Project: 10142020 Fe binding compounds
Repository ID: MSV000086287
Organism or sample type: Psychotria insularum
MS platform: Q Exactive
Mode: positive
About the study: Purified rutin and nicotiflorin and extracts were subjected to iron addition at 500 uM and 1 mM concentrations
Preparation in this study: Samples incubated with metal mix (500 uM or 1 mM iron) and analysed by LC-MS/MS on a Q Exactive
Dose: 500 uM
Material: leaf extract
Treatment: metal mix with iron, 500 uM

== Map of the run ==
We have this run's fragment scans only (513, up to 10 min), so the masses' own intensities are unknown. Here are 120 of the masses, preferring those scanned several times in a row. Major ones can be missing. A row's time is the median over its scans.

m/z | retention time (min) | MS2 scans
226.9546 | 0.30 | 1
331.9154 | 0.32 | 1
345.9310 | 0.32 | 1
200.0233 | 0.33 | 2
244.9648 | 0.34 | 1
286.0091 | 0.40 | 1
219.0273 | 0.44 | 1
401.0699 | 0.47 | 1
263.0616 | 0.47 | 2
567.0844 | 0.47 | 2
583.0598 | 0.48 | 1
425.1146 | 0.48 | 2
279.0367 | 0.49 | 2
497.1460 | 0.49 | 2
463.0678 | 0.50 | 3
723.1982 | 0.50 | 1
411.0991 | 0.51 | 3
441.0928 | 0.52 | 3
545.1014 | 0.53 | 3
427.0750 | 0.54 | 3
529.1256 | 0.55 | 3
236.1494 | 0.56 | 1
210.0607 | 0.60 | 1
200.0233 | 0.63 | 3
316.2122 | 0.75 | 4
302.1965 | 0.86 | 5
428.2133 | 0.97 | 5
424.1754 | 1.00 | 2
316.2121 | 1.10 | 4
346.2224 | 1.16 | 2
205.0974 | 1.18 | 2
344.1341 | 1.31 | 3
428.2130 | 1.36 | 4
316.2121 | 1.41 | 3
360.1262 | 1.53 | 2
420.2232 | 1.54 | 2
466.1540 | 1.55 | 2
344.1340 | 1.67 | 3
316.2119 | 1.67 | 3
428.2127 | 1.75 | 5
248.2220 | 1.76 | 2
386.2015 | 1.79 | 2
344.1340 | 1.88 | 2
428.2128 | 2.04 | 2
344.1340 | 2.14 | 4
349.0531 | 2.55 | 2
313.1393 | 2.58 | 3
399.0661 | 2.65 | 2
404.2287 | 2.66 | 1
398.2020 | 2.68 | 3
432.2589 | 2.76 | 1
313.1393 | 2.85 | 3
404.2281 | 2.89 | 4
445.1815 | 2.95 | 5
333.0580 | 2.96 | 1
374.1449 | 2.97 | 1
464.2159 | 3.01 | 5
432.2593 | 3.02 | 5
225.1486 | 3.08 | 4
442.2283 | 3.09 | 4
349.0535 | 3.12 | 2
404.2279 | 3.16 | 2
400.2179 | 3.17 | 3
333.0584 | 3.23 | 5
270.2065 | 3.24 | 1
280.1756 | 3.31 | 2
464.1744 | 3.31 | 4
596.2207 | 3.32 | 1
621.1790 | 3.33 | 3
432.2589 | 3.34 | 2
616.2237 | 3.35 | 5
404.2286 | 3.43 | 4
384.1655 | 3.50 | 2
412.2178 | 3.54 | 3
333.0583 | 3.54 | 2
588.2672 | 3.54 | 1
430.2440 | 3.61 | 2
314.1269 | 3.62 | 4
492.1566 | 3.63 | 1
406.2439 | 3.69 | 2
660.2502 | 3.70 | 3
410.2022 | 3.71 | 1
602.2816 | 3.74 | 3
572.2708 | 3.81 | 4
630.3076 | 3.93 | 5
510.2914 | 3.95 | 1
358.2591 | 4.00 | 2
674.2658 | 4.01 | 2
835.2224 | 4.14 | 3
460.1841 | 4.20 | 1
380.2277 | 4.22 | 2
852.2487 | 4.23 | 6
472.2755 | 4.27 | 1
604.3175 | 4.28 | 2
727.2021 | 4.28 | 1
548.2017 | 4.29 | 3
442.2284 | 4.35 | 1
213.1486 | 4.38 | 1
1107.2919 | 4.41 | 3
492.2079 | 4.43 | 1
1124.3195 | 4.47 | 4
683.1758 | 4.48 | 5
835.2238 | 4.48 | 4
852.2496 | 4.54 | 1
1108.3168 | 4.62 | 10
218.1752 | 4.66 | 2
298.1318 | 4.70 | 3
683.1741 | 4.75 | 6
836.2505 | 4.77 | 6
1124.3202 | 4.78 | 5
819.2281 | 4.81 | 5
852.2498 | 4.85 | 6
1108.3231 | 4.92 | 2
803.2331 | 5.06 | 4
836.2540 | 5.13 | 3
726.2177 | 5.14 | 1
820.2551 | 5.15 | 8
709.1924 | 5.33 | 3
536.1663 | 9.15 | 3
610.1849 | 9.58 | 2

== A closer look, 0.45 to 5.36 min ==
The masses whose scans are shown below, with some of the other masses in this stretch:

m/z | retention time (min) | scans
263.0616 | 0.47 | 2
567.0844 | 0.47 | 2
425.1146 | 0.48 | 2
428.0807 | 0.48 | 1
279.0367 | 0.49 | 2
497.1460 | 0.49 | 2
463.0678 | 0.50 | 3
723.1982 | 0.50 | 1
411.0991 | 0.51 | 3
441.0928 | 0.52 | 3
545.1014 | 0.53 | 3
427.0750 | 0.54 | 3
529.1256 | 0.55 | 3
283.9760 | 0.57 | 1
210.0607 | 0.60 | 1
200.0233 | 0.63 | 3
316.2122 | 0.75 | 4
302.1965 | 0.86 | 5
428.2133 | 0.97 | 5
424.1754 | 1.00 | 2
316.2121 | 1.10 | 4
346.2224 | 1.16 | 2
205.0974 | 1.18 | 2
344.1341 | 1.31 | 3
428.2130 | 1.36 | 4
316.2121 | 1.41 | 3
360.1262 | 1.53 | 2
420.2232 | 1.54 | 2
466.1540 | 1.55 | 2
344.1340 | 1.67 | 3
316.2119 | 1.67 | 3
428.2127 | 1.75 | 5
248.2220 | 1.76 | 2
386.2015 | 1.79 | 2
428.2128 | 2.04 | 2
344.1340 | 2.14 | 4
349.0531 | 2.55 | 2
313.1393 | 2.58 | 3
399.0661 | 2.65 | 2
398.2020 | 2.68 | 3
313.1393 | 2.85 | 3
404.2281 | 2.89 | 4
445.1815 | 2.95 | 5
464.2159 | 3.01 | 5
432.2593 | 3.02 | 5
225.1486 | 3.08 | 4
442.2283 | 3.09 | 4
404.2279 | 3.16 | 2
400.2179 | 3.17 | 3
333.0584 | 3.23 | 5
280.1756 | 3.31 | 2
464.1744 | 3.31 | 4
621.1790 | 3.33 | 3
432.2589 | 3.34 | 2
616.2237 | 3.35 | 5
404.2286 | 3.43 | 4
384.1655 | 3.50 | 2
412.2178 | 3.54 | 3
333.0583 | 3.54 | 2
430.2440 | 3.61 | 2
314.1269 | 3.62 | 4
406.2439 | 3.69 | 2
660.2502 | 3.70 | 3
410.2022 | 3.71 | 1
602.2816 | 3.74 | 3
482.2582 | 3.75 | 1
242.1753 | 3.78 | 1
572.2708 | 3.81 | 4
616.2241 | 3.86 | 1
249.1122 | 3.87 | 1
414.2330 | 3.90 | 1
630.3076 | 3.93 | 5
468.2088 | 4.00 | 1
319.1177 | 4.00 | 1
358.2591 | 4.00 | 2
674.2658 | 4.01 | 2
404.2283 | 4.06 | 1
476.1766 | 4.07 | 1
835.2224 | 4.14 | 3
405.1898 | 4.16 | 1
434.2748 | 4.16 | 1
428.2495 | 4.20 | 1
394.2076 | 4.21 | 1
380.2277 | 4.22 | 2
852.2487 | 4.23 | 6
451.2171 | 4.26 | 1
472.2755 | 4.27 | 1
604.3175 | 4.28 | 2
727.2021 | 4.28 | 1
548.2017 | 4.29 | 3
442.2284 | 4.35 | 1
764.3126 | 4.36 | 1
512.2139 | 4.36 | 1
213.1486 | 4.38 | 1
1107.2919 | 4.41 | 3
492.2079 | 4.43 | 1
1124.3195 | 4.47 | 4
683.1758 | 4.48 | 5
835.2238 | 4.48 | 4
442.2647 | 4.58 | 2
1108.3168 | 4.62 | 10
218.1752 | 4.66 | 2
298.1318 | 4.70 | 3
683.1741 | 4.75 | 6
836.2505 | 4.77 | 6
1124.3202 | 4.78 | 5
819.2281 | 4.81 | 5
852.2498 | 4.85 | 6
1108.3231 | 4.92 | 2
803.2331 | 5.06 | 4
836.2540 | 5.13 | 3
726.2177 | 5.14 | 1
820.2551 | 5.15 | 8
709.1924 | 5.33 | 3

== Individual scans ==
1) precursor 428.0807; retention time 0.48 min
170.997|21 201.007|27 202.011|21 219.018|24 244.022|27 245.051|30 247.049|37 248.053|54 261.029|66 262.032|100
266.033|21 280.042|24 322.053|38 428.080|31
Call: Reads as metal adduct ion. Estimated probability 0.52.

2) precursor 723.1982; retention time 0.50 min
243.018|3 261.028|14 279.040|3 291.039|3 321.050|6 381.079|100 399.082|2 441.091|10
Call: Ranked ion formulas (unconfirmed): C21H43N2O23S+, score 0.89. Assuming C21H43N2O23S+: fragment formulas: 441.091 C12H25O15S+, 261.028 C6H13O9S+.

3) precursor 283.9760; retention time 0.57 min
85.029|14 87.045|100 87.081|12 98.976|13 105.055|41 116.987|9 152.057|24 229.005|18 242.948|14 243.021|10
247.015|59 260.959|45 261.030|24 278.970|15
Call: Unassigned.

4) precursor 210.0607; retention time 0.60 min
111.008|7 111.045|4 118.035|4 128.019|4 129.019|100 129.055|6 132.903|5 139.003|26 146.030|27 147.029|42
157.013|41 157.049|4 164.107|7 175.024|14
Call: Likely Citric acid, O=C(O)CC(O)(CC(=O)O)C(=O)O (C6H8O7, [M+NH4]+). Estimated probability 0.89. Class: Carboxylic acids and derivatives.
Chance of each structure for C6H8O7 [M+NH4]+:
  89% Citric acid, O=C(O)CC(O)(CC(=O)O)C(=O)O
  11% other
Fragment ions:
  111.008 = C5H3O3+
  129.019 = C5H5O4+
  147.029 = C5H7O5+ loss of CH5NO2
  157.013 = C6H5O5+ loss of 2 H2O + NH3
  175.024 = C6H7O6+ loss of H2O + NH3

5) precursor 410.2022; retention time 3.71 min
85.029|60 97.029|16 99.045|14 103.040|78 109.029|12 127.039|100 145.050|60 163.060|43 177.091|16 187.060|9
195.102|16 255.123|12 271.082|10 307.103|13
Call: Likely formula C17H28O10 ([M+NH4]+, ion C17H32NO10+). Estimated probability 0.99. Class: Saccharolipids.
Chance of each structure for C17H28O10 [M+NH4]+:
  17% C=C(C)CCOC1OC(COC(=O)CC(C)(O)CC(=O)O)C(O)C(O)C1O (in silico)
  83% other
Fragment ions:
  85.029 = C4H5O2+
  97.029 = C5H5O2+
  99.045 = C5H7O2+
  103.040 = C4H7O3+
  109.029 = C6H5O2+
  127.039 = C6H7O3+
  145.050 = C6H9O4+
  163.060 = C6H11O5+
  177.091 = C11H13O2+
  187.060 = C8H11O5+
  195.102 = C11H15O3+
  307.103 = C12H19O9+

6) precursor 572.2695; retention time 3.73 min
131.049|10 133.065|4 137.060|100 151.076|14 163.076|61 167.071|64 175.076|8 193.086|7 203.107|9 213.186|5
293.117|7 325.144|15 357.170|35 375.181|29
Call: Likely formula C27H38O12 ([M+NH4]+, ion C27H42NO12+). Estimated probability 0.99. Class: Lignan glycosides.
Chance of each structure for C27H38O12 [M+NH4]+:
  11% COc1cc(CC(COC2OC(CO)C(O)C(O)C2O)C(CO)Cc2cc(OC)c(O)c(OC)c2)ccc1O (in silico)
  6% COc1cc(CC(CO)C(COC2OC(CO)C(O)C(O)C2O)Cc2cc(OC)c(O)c(OC)c2)ccc1O (in silico)
  83% other
Fragment ions:
  131.049 = C9H7O+
  133.065 = C9H9O+
  137.060 = C8H9O2+
  151.076 = C9H11O2+
  163.076 = C10H11O2+
  167.071 = C9H11O3+
  175.076 = C11H11O2+
  193.086 = C11H13O3+
  203.107 = C13H15O2+
  213.186 = C13H25O2+
  293.117 = C19H17O3+
  375.181 = C21H27O6+

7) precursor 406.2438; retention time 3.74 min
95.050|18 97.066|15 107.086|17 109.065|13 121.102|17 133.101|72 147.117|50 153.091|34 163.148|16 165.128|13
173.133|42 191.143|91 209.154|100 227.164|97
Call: Likely formula C19H32O8 ([M+NH4]+, ion C19H36NO8+). Estimated probability 0.97.
Fragment ions:
  95.050 = C6H7O+
  97.066 = C6H9O+
  107.086 = C8H11+
  109.065 = C7H9O+
  121.102 = C9H13+
  133.101 = C10H13+
  147.117 = C11H15+
  153.091 = C9H13O2+
  163.148 = C12H19+
  165.128 = C11H17O+
  173.133 = C13H17+
  191.143 = C13H19O+
  209.154 = C13H21O2+
  227.164 = C13H23O3+

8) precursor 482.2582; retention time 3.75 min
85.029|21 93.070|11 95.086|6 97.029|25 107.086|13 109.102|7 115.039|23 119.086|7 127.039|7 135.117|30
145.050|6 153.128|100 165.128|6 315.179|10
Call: Likely formula C21H36O11 ([M+NH4]+, ion C21H40NO11+). Estimated probability 0.97.
Fragment ions:
  85.029 = C4H5O2+
  93.070 = C7H9+
  95.086 = C7H11+
  97.029 = C5H5O2+
  107.086 = C8H11+
  109.102 = C8H13+
  115.039 = C5H7O3+
  119.086 = C9H11+
  127.039 = C6H7O3+
  135.117 = C10H15+
  145.050 = C6H9O4+
  153.128 = C10H17O+
  165.128 = C11H17O+

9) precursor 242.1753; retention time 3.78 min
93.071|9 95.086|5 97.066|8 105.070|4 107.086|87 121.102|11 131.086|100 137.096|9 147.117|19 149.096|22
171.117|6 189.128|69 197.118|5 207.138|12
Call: Composition C13H24NO3+; not identified further. Estimated probability 1.00.
Fragment ions:
  93.071 = C7H9+
  95.086 = C7H11+
  97.066 = C6H9O+
  105.070 = C8H9+
  107.086 = C8H11+
  121.102 = C9H13+
  131.086 = C10H11+
  137.096 = C9H13O+
  147.117 = C11H15+
  149.096 = C10H13O+
  171.117 = C13H15+
  189.128 = C13H17O+ loss of 2 H2O + NH3
  197.118 = C11H17O3+ loss of C2H7N
  207.138 = C13H19O2+ loss of H2O + NH3

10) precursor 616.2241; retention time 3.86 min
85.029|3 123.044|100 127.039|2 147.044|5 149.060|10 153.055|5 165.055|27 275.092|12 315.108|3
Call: Likely formula C27H34O15 ([M+NH4]+, ion C27H38NO15+). Estimated probability 0.99. Class: Flavonoids.
Chance of each structure for C27H34O15 [M+NH4]+:
  9% OCC1OC(Oc2ccc3c(c2)OC(c2ccc(O)c(OC4OC(CO)C(O)C(O)C4O)c2)C(O)C3)C(O)C(O)C1O (in silico)
  3% OCC1OC(Oc2ccc3c(c2)OC(c2ccc(OC4OC(CO)C(O)C(O)C4O)c(O)c2)C(O)C3)C(O)C(O)C1O (in silico)
  88% other
Fragment ions:
  123.044 = C7H7O2+
  147.044 = C9H7O2+
  149.060 = C9H9O2+
  153.055 = C8H9O3+
  165.055 = C9H9O3+
  275.092 = C15H15O5+

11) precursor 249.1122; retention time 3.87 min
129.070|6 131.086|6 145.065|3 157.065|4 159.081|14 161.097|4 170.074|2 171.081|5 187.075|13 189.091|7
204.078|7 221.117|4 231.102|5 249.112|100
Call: Composition C14H17O4+; not identified further. May be an in-source fragment. Estimated probability 1.00.
Fragment ions:
  129.070 = C10H9+
  131.086 = C10H11+
  145.065 = C10H9O+
  157.065 = C11H9O+ loss of C3H8O3
  159.081 = C11H11O+ loss of C3H6O3
  161.097 = C11H13O+ loss of C3H4O3
  170.074 = C12H10O+•
  171.081 = C12H11O+ loss of C2H6O3
  187.075 = C12H11O2+ loss of C2H6O2
  189.091 = C12H13O2+ loss of C2H4O2
  204.078 = C12H12O3+•
  221.117 = C13H17O3+ loss of CO
  231.102 = C14H15O3+ loss of H2O
  249.112 = C14H17O4+ (precursor)

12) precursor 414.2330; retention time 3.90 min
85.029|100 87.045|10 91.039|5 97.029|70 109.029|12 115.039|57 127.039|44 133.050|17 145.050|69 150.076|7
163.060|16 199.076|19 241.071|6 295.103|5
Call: Likely formula C17H32O10 ([M+NH4]+, ion C17H36NO10+). Estimated probability 1.00. Class: Fatty Acyls.
Chance of each structure for C17H32O10 [M+NH4]+:
  42% hexyl 6-O-pentopyranosylhexopyranoside, CCCCCCOC1OC(COC2OCC(O)C(O)C2O)C(O)C(O)C1O
  9% 1-Hexanol arabinosylglucoside, CCCCCCOC1OC(COC2OC(CO)C(O)C2O)C(O)C(O)C1O
  49% other
Fragment ions:
  85.029 = C4H5O2+
  87.045 = C4H7O2+
  91.039 = C3H7O3+
  97.029 = C5H5O2+
  109.029 = C6H5O2+
  115.039 = C5H7O3+
  127.039 = C6H7O3+
  133.050 = C5H9O4+
  145.050 = C6H9O4+
  150.076 = C5H12NO4+
  163.060 = C6H11O5+
  199.076 = C13H11O2+

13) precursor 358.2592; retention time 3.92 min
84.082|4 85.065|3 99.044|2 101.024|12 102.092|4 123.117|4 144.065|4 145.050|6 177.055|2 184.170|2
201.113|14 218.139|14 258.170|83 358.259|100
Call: Likely formula C19H35NO5 ([M+H]+, ion C19H36NO5+). Estimated probability 0.98.
Chance of each structure for C19H35NO5 [M+H]+:
  20% CCCCOC(=O)CCC(=O)OCCN1C(C)(C)CC(O)CC1(C)C (in silico)
  3% CC(C)COC(=O)CCC(=O)OCCN1C(C)(C)CC(O)CC1(C)C (in silico)
  77% other
Fragment ions:
  84.082 = C5H10N+
  101.024 = C4H5O3+
  102.092 = C5H12NO+
  123.117 = C9H15+
  144.065 = C6H10NO3+
  145.050 = C6H9O4+
  201.113 = C10H17O4+
  218.139 = C10H20NO4+
  258.170 = C13H24NO4+
  358.259 = C19H36NO5+ (precursor)

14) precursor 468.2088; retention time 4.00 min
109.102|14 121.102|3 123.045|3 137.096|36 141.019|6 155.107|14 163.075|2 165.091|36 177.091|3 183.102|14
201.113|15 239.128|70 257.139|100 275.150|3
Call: Likely formula C19H30O12 ([M+NH4]+, ion C19H34NO12+). Estimated probability 0.99. Class: Fatty Acyls.
Fragment ions:
  109.102 = C8H13+
  137.096 = C9H13O+
  141.019 = C6H5O4+
  155.107 = C9H15O2+
  165.091 = C10H13O2+
  183.102 = C10H15O3+
  201.113 = C10H17O4+
  239.128 = C13H19O4+
  257.139 = C13H21O5+

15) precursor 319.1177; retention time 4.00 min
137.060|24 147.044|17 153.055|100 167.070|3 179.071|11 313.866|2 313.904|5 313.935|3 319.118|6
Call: Likely formula C17H18O6 ([M+H]+, ion C17H19O6+). Estimated probability 1.00. Class: Flavonoids.
Chance of each structure for C17H18O6 [M+H]+:
  13% Epicatechin 5,3'-dimethyl ether, COc1cc(C2Oc3cc(O)cc(OC)c3CC2O)ccc1O
  5% Catechin 7,4'-dimethyl ether, COc1cc(O)c2c(c1)OC(c1ccc(OC)c(O)c1)C(O)C2
  82% other
Fragment ions:
  137.060 = C8H9O2+
  147.044 = C9H7O2+
  153.055 = C8H9O3+
  179.071 = C10H11O3+
  319.118 = C17H19O6+ (precursor)

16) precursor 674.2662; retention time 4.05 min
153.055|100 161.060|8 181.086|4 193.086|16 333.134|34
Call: Likely formula C30H40O16 ([M+NH4]+, ion C30H44NO16+). Estimated probability 0.98. Class: Flavonoids.
Fragment ions:
  153.055 = C8H9O3+
  161.060 = C10H9O2+
  181.086 = C10H13O3+
  193.086 = C11H13O3+
  333.134 = C18H21O6+

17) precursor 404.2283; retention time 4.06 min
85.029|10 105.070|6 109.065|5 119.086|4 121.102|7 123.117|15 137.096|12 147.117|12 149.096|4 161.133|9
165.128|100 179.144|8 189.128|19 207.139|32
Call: Likely formula C19H30O8 ([M+NH4]+, ion C19H34NO8+). Estimated probability 0.99.
Chance of each structure for C19H30O8 [M+NH4]+:
  7% CC(=O)CCC1=C(C)C(=O)C(OC2OC(CO)C(O)C(O)C2O)CC1(C)C
  3% CC(=O)C=CC12OC1(C)CC(OC1OC(CO)C(O)C(O)C1O)CC2(C)C
  90% other
Fragment ions:
  85.029 = C4H5O2+
  105.070 = C8H9+
  109.065 = C7H9O+
  119.086 = C9H11+
  121.102 = C9H13+
  123.117 = C9H15+
  137.096 = C9H13O+
  147.117 = C11H15+
  161.133 = C12H17+
  165.128 = C11H17O+
  179.144 = C12H19O+
  189.128 = C13H17O+
  207.139 = C13H19O2+

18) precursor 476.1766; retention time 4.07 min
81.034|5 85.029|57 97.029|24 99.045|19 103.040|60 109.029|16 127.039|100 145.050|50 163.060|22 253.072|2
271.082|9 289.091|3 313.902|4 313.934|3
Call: Likely formula C20H26O12 ([M+NH4]+, ion C20H30NO12+). Estimated probability 0.99.
Chance of each structure for C20H26O12 [M+NH4]+:
  11% COC(=O)c1ccccc1OC1OC(COC(=O)CC(C)(O)CC(=O)O)C(O)C(O)C1O (in silico)
  7% COC(=O)c1ccc(OC2OC(COC(=O)CC(C)(O)CC(=O)O)C(O)C(O)C2O)cc1 (in silico)
  82% other
Fragment ions:
  81.034 = C5H5O+
  85.029 = C4H5O2+
  97.029 = C5H5O2+
  99.045 = C5H7O2+
  103.040 = C4H7O3+
  109.029 = C6H5O2+
  127.039 = C6H7O3+
  145.050 = C6H9O4+
  163.060 = C6H11O5+
  271.082 = C12H15O7+

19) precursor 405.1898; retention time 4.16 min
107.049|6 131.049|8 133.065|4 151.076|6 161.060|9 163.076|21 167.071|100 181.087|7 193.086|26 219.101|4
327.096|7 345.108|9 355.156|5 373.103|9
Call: Composition C22H29O7+; not identified further. Estimated probability 1.00.
Fragment ions:
  107.049 = C7H7O+
  131.049 = C9H7O+
  133.065 = C9H9O+
  151.076 = C9H11O2+
  161.060 = C10H9O2+
  163.076 = C10H11O2+
  167.071 = C9H11O3+
  181.087 = C10H13O3+
  193.086 = C11H13O3+
  355.156 = C21H23O5+

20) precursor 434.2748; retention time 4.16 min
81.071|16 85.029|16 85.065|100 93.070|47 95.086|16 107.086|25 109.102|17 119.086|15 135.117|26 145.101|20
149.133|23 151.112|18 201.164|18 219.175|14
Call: Likely formula C21H36O8 ([M+NH4]+, ion C21H40NO8+). Estimated probability 0.98.
Fragment ions:
  81.071 = C6H9+
  85.029 = C4H5O2+
  85.065 = C5H9O+
  93.070 = C7H9+
  95.086 = C7H11+
  107.086 = C8H11+
  109.102 = C8H13+
  119.086 = C9H11+
  135.117 = C10H15+
  145.101 = C11H13+
  149.133 = C11H17+
  151.112 = C10H15O+
  201.164 = C15H21+
  219.175 = C15H23O+

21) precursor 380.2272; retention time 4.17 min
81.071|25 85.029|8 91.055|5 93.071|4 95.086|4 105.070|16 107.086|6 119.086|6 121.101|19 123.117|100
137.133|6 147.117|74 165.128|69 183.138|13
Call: Likely formula C17H30O8 ([M+NH4]+, ion C17H34NO8+). Estimated probability 0.99. Class: Fatty Acyls.
Chance of each structure for C17H30O8 [M+NH4]+:
  6% CC(CCCCCC1CCC(=O)O1)OC1OC(CO)C(O)C(O)C1O (in silico)
  4% CCC(CCCC1CC1CC(=O)O)OC1OC(CO)C(O)C(O)C1O
  90% other
Fragment ions:
  81.071 = C6H9+
  85.029 = C4H5O2+
  91.055 = C7H7+
  105.070 = C8H9+
  107.086 = C8H11+
  119.086 = C9H11+
  121.101 = C9H13+
  123.117 = C9H15+
  137.133 = C10H17+
  147.117 = C11H15+
  165.128 = C11H17O+
  183.138 = C11H19O2+

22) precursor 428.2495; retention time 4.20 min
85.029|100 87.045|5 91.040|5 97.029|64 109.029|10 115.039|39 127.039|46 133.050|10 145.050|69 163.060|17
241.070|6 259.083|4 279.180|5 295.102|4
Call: Likely formula C18H34O10 ([M+NH4]+, ion C18H38NO10+). Estimated probability 1.00. Class: Fatty Acyls.
Fragment ions:
  85.029 = C4H5O2+
  87.045 = C4H7O2+
  91.040 = C3H7O3+
  97.029 = C5H5O2+
  109.029 = C6H5O2+
  115.039 = C5H7O3+
  127.039 = C6H7O3+
  133.050 = C5H9O4+
  145.050 = C6H9O4+
  163.060 = C6H11O5+
  279.180 = C13H27O6+

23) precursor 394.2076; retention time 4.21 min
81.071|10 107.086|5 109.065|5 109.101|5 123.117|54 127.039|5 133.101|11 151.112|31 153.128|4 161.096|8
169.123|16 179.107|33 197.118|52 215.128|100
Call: Level 3: related to the [M+NH4]+ ion of Deoxyloganic acid (Not validated), CC1CCC2C(C(=O)O)=COC(OC3OC(CO)C(O)C(O)C3O)C12, with +CH4 (+16.0313 Da). Ion C17H32NO9+, neutral C17H28O9. Treat the relationship as a lead only.
Fragment ions:
  81.071 = C6H9+
  107.086 = C8H11+
  109.065 = C7H9O+
  109.101 = C8H13+
  123.117 = C9H15+
  133.101 = C10H13+
  151.112 = C10H15O+
  153.128 = C10H17O+
  169.123 = C10H17O2+
  179.107 = C11H15O2+
  197.118 = C11H17O3+
  215.128 = C11H19O4+

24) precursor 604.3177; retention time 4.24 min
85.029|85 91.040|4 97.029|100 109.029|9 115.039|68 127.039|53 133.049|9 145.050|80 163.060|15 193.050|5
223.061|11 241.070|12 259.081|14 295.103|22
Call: Likely formula C25H46O15 ([M+NH4]+, ion C25H50NO15+). Estimated probability 0.99. Class: Fatty Acyls.
Fragment ions:
  85.029 = C4H5O2+
  97.029 = C5H5O2+
  109.029 = C6H5O2+
  115.039 = C5H7O3+
  127.039 = C6H7O3+
  133.049 = C5H9O4+
  145.050 = C6H9O4+
  193.050 = C10H9O4+
  223.061 = C11H11O5+
  241.070 = C11H13O6+
  259.081 = C11H15O7+
  295.103 = C11H19O9+

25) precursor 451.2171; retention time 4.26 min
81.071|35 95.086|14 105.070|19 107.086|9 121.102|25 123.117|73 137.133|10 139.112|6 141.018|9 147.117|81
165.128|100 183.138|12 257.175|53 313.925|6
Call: Formula only (level 4): C20H34O11, [M+H]+.
Fragment ions:
  81.071 = C6H9+
  95.086 = C7H11+
  105.070 = C8H9+
  107.086 = C8H11+
  121.102 = C9H13+
  123.117 = C9H15+
  137.133 = C10H17+
  139.112 = C9H15O+
  141.018 = C6H5O4+
  147.117 = C11H15+
  165.128 = C11H17O+
  183.138 = C11H19O2+
  257.175 = C14H25O4+

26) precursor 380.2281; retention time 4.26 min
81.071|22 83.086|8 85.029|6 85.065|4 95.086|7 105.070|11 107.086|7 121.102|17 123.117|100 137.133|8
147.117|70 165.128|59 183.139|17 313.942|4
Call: Likely formula C17H30O8 ([M+NH4]+, ion C17H34NO8+). Estimated probability 0.99. Class: Fatty Acyls.
Chance of each structure for C17H30O8 [M+NH4]+:
  6% CC(CCCCCC1CCC(=O)O1)OC1OC(CO)C(O)C(O)C1O (in silico)
  4% CCC(CCCC1CC1CC(=O)O)OC1OC(CO)C(O)C(O)C1O
  90% other
Fragment ions:
  81.071 = C6H9+
  83.086 = C6H11+
  85.029 = C4H5O2+
  85.065 = C5H9O+
  95.086 = C7H11+
  105.070 = C8H9+
  107.086 = C8H11+
  121.102 = C9H13+
  123.117 = C9H15+
  137.133 = C10H17+
  147.117 = C11H15+
  165.128 = C11H17O+
  183.139 = C11H19O2+

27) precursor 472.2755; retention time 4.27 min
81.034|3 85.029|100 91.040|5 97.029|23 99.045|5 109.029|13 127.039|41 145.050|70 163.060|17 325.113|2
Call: Likely formula C20H38O11 ([M+NH4]+, ion C20H42NO11+). Estimated probability 0.99. Class: Fatty Acyls.
Chance of each structure for C20H38O11 [M+NH4]+:
  18% CCCCCCCCOC1OC(CO)C(OC2OC(CO)C(O)C(O)C2O)C(O)C1O
  82% other
Fragment ions:
  85.029 = C4H5O2+
  91.040 = C3H7O3+
  97.029 = C5H5O2+
  99.045 = C5H7O2+
  109.029 = C6H5O2+
  127.039 = C6H7O3+
  145.050 = C6H9O4+
  163.060 = C6H11O5+

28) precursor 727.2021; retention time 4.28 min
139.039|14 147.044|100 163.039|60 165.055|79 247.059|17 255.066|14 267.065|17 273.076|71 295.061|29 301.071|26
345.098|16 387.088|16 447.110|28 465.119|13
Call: Likely formula C39H34O14 ([M+H]+, ion C39H35O14+). Estimated probability 0.97.
Fragment ions:
  139.039 = C7H7O3+
  147.044 = C9H7O2+
  163.039 = C9H7O3+
  165.055 = C9H9O3+
  255.066 = C15H11O4+
  267.065 = C16H11O4+
  273.076 = C15H13O5+
  295.061 = C17H11O5+
  301.071 = C16H13O6+
  345.098 = C18H17O7+
  387.088 = C23H15O6+
  447.110 = C25H19O8+
  465.119 = C25H21O9+

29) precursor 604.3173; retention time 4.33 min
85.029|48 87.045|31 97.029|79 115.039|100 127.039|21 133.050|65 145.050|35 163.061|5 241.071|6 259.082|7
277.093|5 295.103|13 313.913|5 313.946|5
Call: Likely formula C25H46O15 ([M+NH4]+, ion C25H50NO15+). Estimated probability 0.99. Class: Fatty Acyls.
Fragment ions:
  85.029 = C4H5O2+
  87.045 = C4H7O2+
  97.029 = C5H5O2+
  115.039 = C5H7O3+
  127.039 = C6H7O3+
  133.050 = C5H9O4+
  145.050 = C6H9O4+
  163.061 = C6H11O5+
  241.071 = C11H13O6+
  259.082 = C11H15O7+
  277.093 = C11H17O8+
  295.103 = C11H19O9+

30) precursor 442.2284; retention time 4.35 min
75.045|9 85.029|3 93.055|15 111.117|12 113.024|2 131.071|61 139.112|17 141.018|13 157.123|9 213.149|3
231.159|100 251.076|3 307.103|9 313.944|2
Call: Likely formula C18H32O11 ([M+NH4]+, ion C18H36NO11+). Estimated probability 0.97. Class: Fatty Acyls.
Fragment ions:
  75.045 = C3H7O2+
  93.055 = C3H9O3+
  111.117 = C8H15+
  131.071 = C6H11O3+
  139.112 = C9H15O+
  141.018 = C6H5O4+
  157.123 = C9H17O2+
  231.159 = C12H23O4+

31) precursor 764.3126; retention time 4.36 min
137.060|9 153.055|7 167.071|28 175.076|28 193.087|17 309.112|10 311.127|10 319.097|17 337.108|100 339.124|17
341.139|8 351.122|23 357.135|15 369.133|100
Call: Likely formula C37H46O16 ([M+NH4]+, ion C37H50NO16+). Estimated probability 0.90.
Fragment ions:
  137.060 = C8H9O2+
  153.055 = C8H9O3+
  167.071 = C9H11O3+
  175.076 = C11H11O2+
  193.087 = C11H13O3+
  309.112 = C19H17O4+
  311.127 = C19H19O4+
  319.097 = C20H15O4+
  337.108 = C20H17O5+
  339.124 = C20H19O5+
  341.139 = C20H21O5+
  351.122 = C21H19O5+
  357.135 = C20H21O6+
  369.133 = C21H21O6+

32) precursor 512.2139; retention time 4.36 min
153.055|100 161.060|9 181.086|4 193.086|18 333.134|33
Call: Likely formula C24H30O11 ([M+NH4]+, ion C24H34NO11+). Estimated probability 0.98.
Fragment ions:
  153.055 = C8H9O3+
  161.060 = C10H9O2+
  181.086 = C10H13O3+
  193.086 = C11H13O3+
  333.134 = C18H21O6+

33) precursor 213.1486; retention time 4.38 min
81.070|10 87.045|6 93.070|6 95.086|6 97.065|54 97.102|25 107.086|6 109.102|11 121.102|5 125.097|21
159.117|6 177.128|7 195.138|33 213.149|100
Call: Composition C12H21O3+; not identified further. Estimated probability 1.00.
Fragment ions:
  81.070 = C6H9+
  87.045 = C4H7O2+
  93.070 = C7H9+
  95.086 = C7H11+
  97.065 = C6H9O+
  97.102 = C7H13+
  107.086 = C8H11+
  109.102 = C8H13+
  121.102 = C9H13+ loss of C3H8O3
  125.097 = C8H13O+ loss of C4H8O2
  159.117 = C12H15+ loss of 3 H2O
  177.128 = C12H17O+ loss of 2 H2O
  195.138 = C12H19O2+ loss of H2O
  213.149 = C12H21O3+ (precursor)

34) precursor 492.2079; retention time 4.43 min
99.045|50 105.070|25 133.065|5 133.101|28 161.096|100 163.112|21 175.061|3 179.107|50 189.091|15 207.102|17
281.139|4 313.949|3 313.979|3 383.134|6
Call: Likely formula C21H30O12 ([M+NH4]+, ion C21H34NO12+). Estimated probability 0.97.
Fragment ions:
  99.045 = C5H7O2+
  105.070 = C8H9+
  133.065 = C9H9O+
  133.101 = C10H13+
  161.096 = C11H13O+
  163.112 = C11H15O+
  179.107 = C11H15O2+
  189.091 = C12H13O2+
  207.102 = C12H15O3+
  281.139 = C15H21O5+
  383.134 = C18H23O9+

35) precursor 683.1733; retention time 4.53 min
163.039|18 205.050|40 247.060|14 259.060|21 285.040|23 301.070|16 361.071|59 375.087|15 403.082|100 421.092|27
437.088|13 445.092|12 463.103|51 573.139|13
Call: Ranked ion formulas (unconfirmed): C30H36O16P+, score 0.30.

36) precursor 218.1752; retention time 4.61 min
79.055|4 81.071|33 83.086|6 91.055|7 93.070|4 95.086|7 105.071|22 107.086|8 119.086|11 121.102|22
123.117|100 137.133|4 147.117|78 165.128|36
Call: Composition C11H24NO3+; not identified further. Estimated probability 1.00.
Fragment ions:
  79.055 = C6H7+
  81.071 = C6H9+
  83.086 = C6H11+
  91.055 = C7H7+
  95.086 = C7H11+
  105.071 = C8H9+
  107.086 = C8H11+
  119.086 = C9H11+
  121.102 = C9H13+
  123.117 = C9H15+
  137.133 = C10H17+
  147.117 = C11H15+
  165.128 = C11H17O+ loss of 2 H2O + NH3

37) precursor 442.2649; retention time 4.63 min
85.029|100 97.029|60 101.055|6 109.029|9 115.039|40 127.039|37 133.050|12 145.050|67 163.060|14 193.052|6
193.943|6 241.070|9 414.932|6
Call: [M+NH4]+ of C19H36O10: CCCCCCCCOC1OC(COC2OCC(O)C(O)C2O)C(O)C(O)C1O, or an isomer much like it. Estimated probability 0.95. Class: Fatty Acyls.
Chance of each structure for C19H36O10 [M+NH4]+:
  14% CCCCCCCCOC1OC(COC2OCC(O)C(O)C2O)C(O)C(O)C1O
  86% other
Fragment ions:
  85.029 = C4H5O2+
  97.029 = C5H5O2+
  109.029 = C6H5O2+
  115.039 = C5H7O3+
  127.039 = C6H7O3+
  133.050 = C5H9O4+
  145.050 = C6H9O4+
  163.060 = C6H11O5+

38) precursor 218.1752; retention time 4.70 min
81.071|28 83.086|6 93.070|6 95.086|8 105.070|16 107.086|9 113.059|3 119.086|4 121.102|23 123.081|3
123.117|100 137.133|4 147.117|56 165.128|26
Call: Composition C11H24NO3+; not identified further. Estimated probability 1.00.
Fragment ions:
  81.071 = C6H9+
  83.086 = C6H11+
  93.070 = C7H9+
  95.086 = C7H11+
  105.070 = C8H9+
  107.086 = C8H11+
  119.086 = C9H11+
  121.102 = C9H13+
  123.117 = C9H15+
  147.117 = C11H15+
  165.128 = C11H17O+ loss of 2 H2O + NH3

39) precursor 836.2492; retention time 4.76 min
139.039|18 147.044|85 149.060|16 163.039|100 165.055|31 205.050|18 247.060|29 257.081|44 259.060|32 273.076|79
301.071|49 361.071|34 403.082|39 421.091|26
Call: Composition C45H42NO15+; not identified further. Estimated probability 0.98. Class: Flavonoids.
Fragment ions:
  139.039 = C7H7O3+
  147.044 = C9H7O2+
  149.060 = C9H9O2+
  163.039 = C9H7O3+
  165.055 = C9H9O3+
  205.050 = C11H9O4+
  247.060 = C13H11O5+
  257.081 = C15H13O4+
  259.060 = C14H11O5+
  273.076 = C15H13O5+
  301.071 = C16H13O6+
  361.071 = C21H13O6+
  403.082 = C23H15O7+

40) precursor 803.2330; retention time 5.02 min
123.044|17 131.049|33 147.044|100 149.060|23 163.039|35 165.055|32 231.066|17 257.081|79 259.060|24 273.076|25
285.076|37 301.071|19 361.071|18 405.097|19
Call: Likely formula C45H38O14 ([M+H]+, ion C45H39O14+). Estimated probability 0.97.
Fragment ions:
  123.044 = C7H7O2+
  131.049 = C9H7O+
  147.044 = C9H7O2+
  149.060 = C9H9O2+
  163.039 = C9H7O3+
  165.055 = C9H9O3+
  231.066 = C13H11O4+
  257.081 = C15H13O4+
  259.060 = C14H11O5+
  273.076 = C15H13O5+
  285.076 = C16H13O5+
  301.071 = C16H13O6+
  361.071 = C21H13O6+
  405.097 = C23H17O7+

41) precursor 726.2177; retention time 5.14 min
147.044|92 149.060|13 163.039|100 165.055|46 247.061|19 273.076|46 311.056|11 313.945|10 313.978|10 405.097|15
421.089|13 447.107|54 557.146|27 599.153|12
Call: Likely formula C39H32O13 ([M+NH4]+, ion C39H36NO13+). Estimated probability 0.97. Class: Flavonoids.
Fragment ions:
  147.044 = C9H7O2+
  149.060 = C9H9O2+
  163.039 = C9H7O3+
  165.055 = C9H9O3+
  247.061 = C13H11O5+
  273.076 = C15H13O5+
  311.056 = C17H11O6+
  405.097 = C23H17O7+
  447.107 = C25H19O8+
  557.146 = C31H25O10+

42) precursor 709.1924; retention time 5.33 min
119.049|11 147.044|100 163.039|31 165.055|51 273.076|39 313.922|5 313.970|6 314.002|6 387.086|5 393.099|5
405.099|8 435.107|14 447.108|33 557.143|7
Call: Likely formula C39H32O13 ([M+H]+, ion C39H33O13+). Estimated probability 0.96. Class: Flavonoids.
Chance of each structure for C39H32O13 [M+H]+:
  6% O=C(C=Cc1ccc(O)cc1)OC1C(c2ccc(O)c(O)c2)Oc2cc(O)ccc2C1c1c(O)cc(O)c2c1OC(c1ccc(O)c(O)c1)C(O)C2 (in silico)
  5% O=C(C=Cc1ccc(O)cc1)OC1C(c2ccc(O)c(O)c2)Oc2cc(O)ccc2C1c1c(O)cc2c(c1O)CC(O)C(c1ccc(O)c(O)c1)O2 (in silico)
  89% other
Fragment ions:
  119.049 = C8H7O+
  147.044 = C9H7O2+
  163.039 = C9H7O3+
  165.055 = C9H9O3+
  273.076 = C15H13O5+
  387.086 = C23H15O6+
  393.099 = C22H17O7+
  405.099 = C23H17O7+
  435.107 = C24H19O8+
  447.108 = C25H19O8+
  557.143 = C38H21O5+

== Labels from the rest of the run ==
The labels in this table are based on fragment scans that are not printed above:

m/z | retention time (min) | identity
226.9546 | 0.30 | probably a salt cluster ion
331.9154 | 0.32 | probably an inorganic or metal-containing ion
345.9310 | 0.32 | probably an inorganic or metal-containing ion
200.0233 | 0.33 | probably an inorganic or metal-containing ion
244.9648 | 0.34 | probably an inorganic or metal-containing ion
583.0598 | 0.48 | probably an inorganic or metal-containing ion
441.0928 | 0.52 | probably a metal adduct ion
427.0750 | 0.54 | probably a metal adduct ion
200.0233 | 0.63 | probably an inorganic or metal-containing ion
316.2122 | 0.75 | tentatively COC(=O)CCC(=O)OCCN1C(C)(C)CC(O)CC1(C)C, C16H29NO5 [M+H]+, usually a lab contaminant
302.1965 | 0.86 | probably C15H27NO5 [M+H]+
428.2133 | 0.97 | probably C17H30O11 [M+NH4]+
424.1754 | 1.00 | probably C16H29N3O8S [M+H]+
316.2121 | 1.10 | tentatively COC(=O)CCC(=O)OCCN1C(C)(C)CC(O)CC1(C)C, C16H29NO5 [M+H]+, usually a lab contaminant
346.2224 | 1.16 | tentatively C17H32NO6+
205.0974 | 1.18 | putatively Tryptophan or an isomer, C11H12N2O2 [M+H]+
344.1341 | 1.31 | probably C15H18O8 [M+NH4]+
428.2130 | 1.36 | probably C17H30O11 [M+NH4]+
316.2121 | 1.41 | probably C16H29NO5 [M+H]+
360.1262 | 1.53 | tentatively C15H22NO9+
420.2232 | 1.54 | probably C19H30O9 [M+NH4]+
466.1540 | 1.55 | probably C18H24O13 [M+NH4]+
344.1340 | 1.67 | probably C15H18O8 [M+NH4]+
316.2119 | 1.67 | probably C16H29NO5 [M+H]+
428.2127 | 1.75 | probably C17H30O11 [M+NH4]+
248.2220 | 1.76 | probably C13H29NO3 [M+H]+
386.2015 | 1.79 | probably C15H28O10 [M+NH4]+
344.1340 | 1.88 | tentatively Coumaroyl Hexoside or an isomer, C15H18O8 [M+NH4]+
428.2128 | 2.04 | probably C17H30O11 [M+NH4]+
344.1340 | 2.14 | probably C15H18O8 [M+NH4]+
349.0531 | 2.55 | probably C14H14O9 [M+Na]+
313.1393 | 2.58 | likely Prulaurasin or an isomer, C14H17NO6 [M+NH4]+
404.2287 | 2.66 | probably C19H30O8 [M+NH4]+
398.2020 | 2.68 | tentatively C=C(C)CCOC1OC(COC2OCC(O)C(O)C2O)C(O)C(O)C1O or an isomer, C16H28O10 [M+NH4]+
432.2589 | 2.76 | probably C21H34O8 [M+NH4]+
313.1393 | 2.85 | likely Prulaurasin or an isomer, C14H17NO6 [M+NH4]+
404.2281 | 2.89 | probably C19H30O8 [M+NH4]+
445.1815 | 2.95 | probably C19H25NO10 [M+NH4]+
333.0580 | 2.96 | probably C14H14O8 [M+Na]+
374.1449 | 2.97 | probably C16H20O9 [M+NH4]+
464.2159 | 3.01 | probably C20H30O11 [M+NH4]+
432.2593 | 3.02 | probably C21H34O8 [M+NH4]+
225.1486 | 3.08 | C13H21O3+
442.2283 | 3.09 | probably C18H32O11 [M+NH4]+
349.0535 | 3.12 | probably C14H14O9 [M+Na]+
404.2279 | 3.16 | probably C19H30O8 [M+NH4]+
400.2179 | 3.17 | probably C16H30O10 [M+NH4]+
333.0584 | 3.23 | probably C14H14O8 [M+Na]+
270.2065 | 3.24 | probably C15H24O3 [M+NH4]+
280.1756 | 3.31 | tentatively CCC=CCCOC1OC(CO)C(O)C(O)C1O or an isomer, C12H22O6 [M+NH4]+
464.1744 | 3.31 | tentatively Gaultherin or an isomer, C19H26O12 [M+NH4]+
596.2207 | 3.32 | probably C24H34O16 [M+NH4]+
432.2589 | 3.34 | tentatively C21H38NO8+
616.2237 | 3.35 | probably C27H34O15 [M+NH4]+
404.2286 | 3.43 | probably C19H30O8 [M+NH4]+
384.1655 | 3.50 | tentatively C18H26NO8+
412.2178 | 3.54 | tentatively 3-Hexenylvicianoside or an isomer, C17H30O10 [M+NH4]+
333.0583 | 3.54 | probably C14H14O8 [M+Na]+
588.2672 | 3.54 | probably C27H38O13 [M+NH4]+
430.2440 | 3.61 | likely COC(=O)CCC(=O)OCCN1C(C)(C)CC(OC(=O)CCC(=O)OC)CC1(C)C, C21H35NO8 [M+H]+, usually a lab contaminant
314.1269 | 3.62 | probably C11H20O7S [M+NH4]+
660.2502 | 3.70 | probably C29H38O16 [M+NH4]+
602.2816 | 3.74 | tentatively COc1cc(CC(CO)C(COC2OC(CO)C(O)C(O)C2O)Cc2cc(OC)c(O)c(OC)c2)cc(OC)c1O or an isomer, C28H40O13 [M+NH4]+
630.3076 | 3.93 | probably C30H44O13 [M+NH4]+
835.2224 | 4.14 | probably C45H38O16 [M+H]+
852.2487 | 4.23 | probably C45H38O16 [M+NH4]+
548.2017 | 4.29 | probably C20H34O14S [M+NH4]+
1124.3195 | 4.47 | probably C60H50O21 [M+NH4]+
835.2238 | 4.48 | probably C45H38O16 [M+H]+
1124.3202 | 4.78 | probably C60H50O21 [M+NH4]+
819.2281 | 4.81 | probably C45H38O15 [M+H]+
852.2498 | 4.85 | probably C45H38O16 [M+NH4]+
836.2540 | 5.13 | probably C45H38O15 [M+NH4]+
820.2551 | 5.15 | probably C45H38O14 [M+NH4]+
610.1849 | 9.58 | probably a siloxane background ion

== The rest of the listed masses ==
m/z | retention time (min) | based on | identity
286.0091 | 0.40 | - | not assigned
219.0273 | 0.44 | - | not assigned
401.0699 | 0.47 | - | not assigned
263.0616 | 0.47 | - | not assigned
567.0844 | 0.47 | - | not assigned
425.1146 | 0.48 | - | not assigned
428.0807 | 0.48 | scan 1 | probably a metal adduct ion
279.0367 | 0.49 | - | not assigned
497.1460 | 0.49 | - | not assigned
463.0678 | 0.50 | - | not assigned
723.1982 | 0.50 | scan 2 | not assigned
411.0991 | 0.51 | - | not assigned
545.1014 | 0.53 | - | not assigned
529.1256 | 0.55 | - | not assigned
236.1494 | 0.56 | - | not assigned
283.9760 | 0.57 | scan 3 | not assigned
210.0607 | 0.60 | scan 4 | likely Citric acid, C6H8O7 [M+NH4]+
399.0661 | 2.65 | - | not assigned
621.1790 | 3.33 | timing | probably [M+Na]+ of the molecule that gives 616.2237 (C27H34O15)
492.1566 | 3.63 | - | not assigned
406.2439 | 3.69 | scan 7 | probably C19H32O8 [M+NH4]+
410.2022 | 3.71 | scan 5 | probably C17H28O10 [M+NH4]+
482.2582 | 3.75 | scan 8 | probably C21H36O11 [M+NH4]+
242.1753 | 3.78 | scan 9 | C13H24NO3+
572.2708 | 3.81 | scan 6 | probably C27H38O12 [M+NH4]+
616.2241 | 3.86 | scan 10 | probably C27H34O15 [M+NH4]+
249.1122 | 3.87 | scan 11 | C14H17O4+
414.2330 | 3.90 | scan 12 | probably C17H32O10 [M+NH4]+
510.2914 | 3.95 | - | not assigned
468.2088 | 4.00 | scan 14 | probably C19H30O12 [M+NH4]+
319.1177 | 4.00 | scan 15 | probably C17H18O6 [M+H]+
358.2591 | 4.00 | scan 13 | probably C19H35NO5 [M+H]+
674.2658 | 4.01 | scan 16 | probably C30H40O16 [M+NH4]+
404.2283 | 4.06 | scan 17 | probably C19H30O8 [M+NH4]+
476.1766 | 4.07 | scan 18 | probably C20H26O12 [M+NH4]+
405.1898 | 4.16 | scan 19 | C22H29O7+
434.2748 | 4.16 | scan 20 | probably C21H36O8 [M+NH4]+
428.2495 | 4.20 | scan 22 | probably C18H34O10 [M+NH4]+
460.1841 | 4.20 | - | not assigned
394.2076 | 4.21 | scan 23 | probably C17H28O9 [M+NH4]+
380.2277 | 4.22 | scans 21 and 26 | probably C17H30O8 [M+NH4]+
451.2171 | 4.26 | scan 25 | probably C20H34O11 [M+H]+
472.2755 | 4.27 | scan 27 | probably C20H38O11 [M+NH4]+
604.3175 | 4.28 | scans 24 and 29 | probably C25H46O15 [M+NH4]+
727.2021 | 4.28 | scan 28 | probably C39H34O14 [M+H]+
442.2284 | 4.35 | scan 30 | probably C18H32O11 [M+NH4]+
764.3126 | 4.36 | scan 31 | probably C37H46O16 [M+NH4]+
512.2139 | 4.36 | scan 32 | probably C24H30O11 [M+NH4]+
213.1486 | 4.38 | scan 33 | C12H21O3+
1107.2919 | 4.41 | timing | probably [M+H]+ of the molecule that gives 1124.3195 (C60H50O21)
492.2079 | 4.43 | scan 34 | probably C21H30O12 [M+NH4]+
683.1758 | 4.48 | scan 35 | not assigned
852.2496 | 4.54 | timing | probably [M+NH4]+ of the molecule that gives 835.2238 (C45H38O16)
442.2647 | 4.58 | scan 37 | CCCCCCCCOC1OC(COC2OCC(O)C(O)C2O)C(O)C(O)C1O or an isomer, C19H36O10 [M+NH4]+
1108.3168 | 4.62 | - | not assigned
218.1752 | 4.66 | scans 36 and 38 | C11H24NO3+
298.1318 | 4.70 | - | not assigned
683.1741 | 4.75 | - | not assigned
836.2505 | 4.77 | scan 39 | C45H42NO15+
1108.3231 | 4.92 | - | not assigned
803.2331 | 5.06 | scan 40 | probably C45H38O14 [M+H]+
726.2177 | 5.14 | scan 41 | probably C39H32O13 [M+NH4]+
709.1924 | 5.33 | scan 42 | probably C39H32O13 [M+H]+
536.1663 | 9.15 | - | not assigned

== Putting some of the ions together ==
- At 3.35 min, 2 masses probably come from one molecule, C27H34O15: 616.2237 [M+NH4]+ and 621.1790 [M+Na]+.
- At 4.47 min, 2 masses probably come from one molecule, C60H50O21: 1124.3195 [M+NH4]+ and 1107.2919 [M+H]+.
- At 4.48 min, 2 masses probably come from one molecule, C45H38O16: 835.2238 [M+H]+ and 852.2496 [M+NH4]+.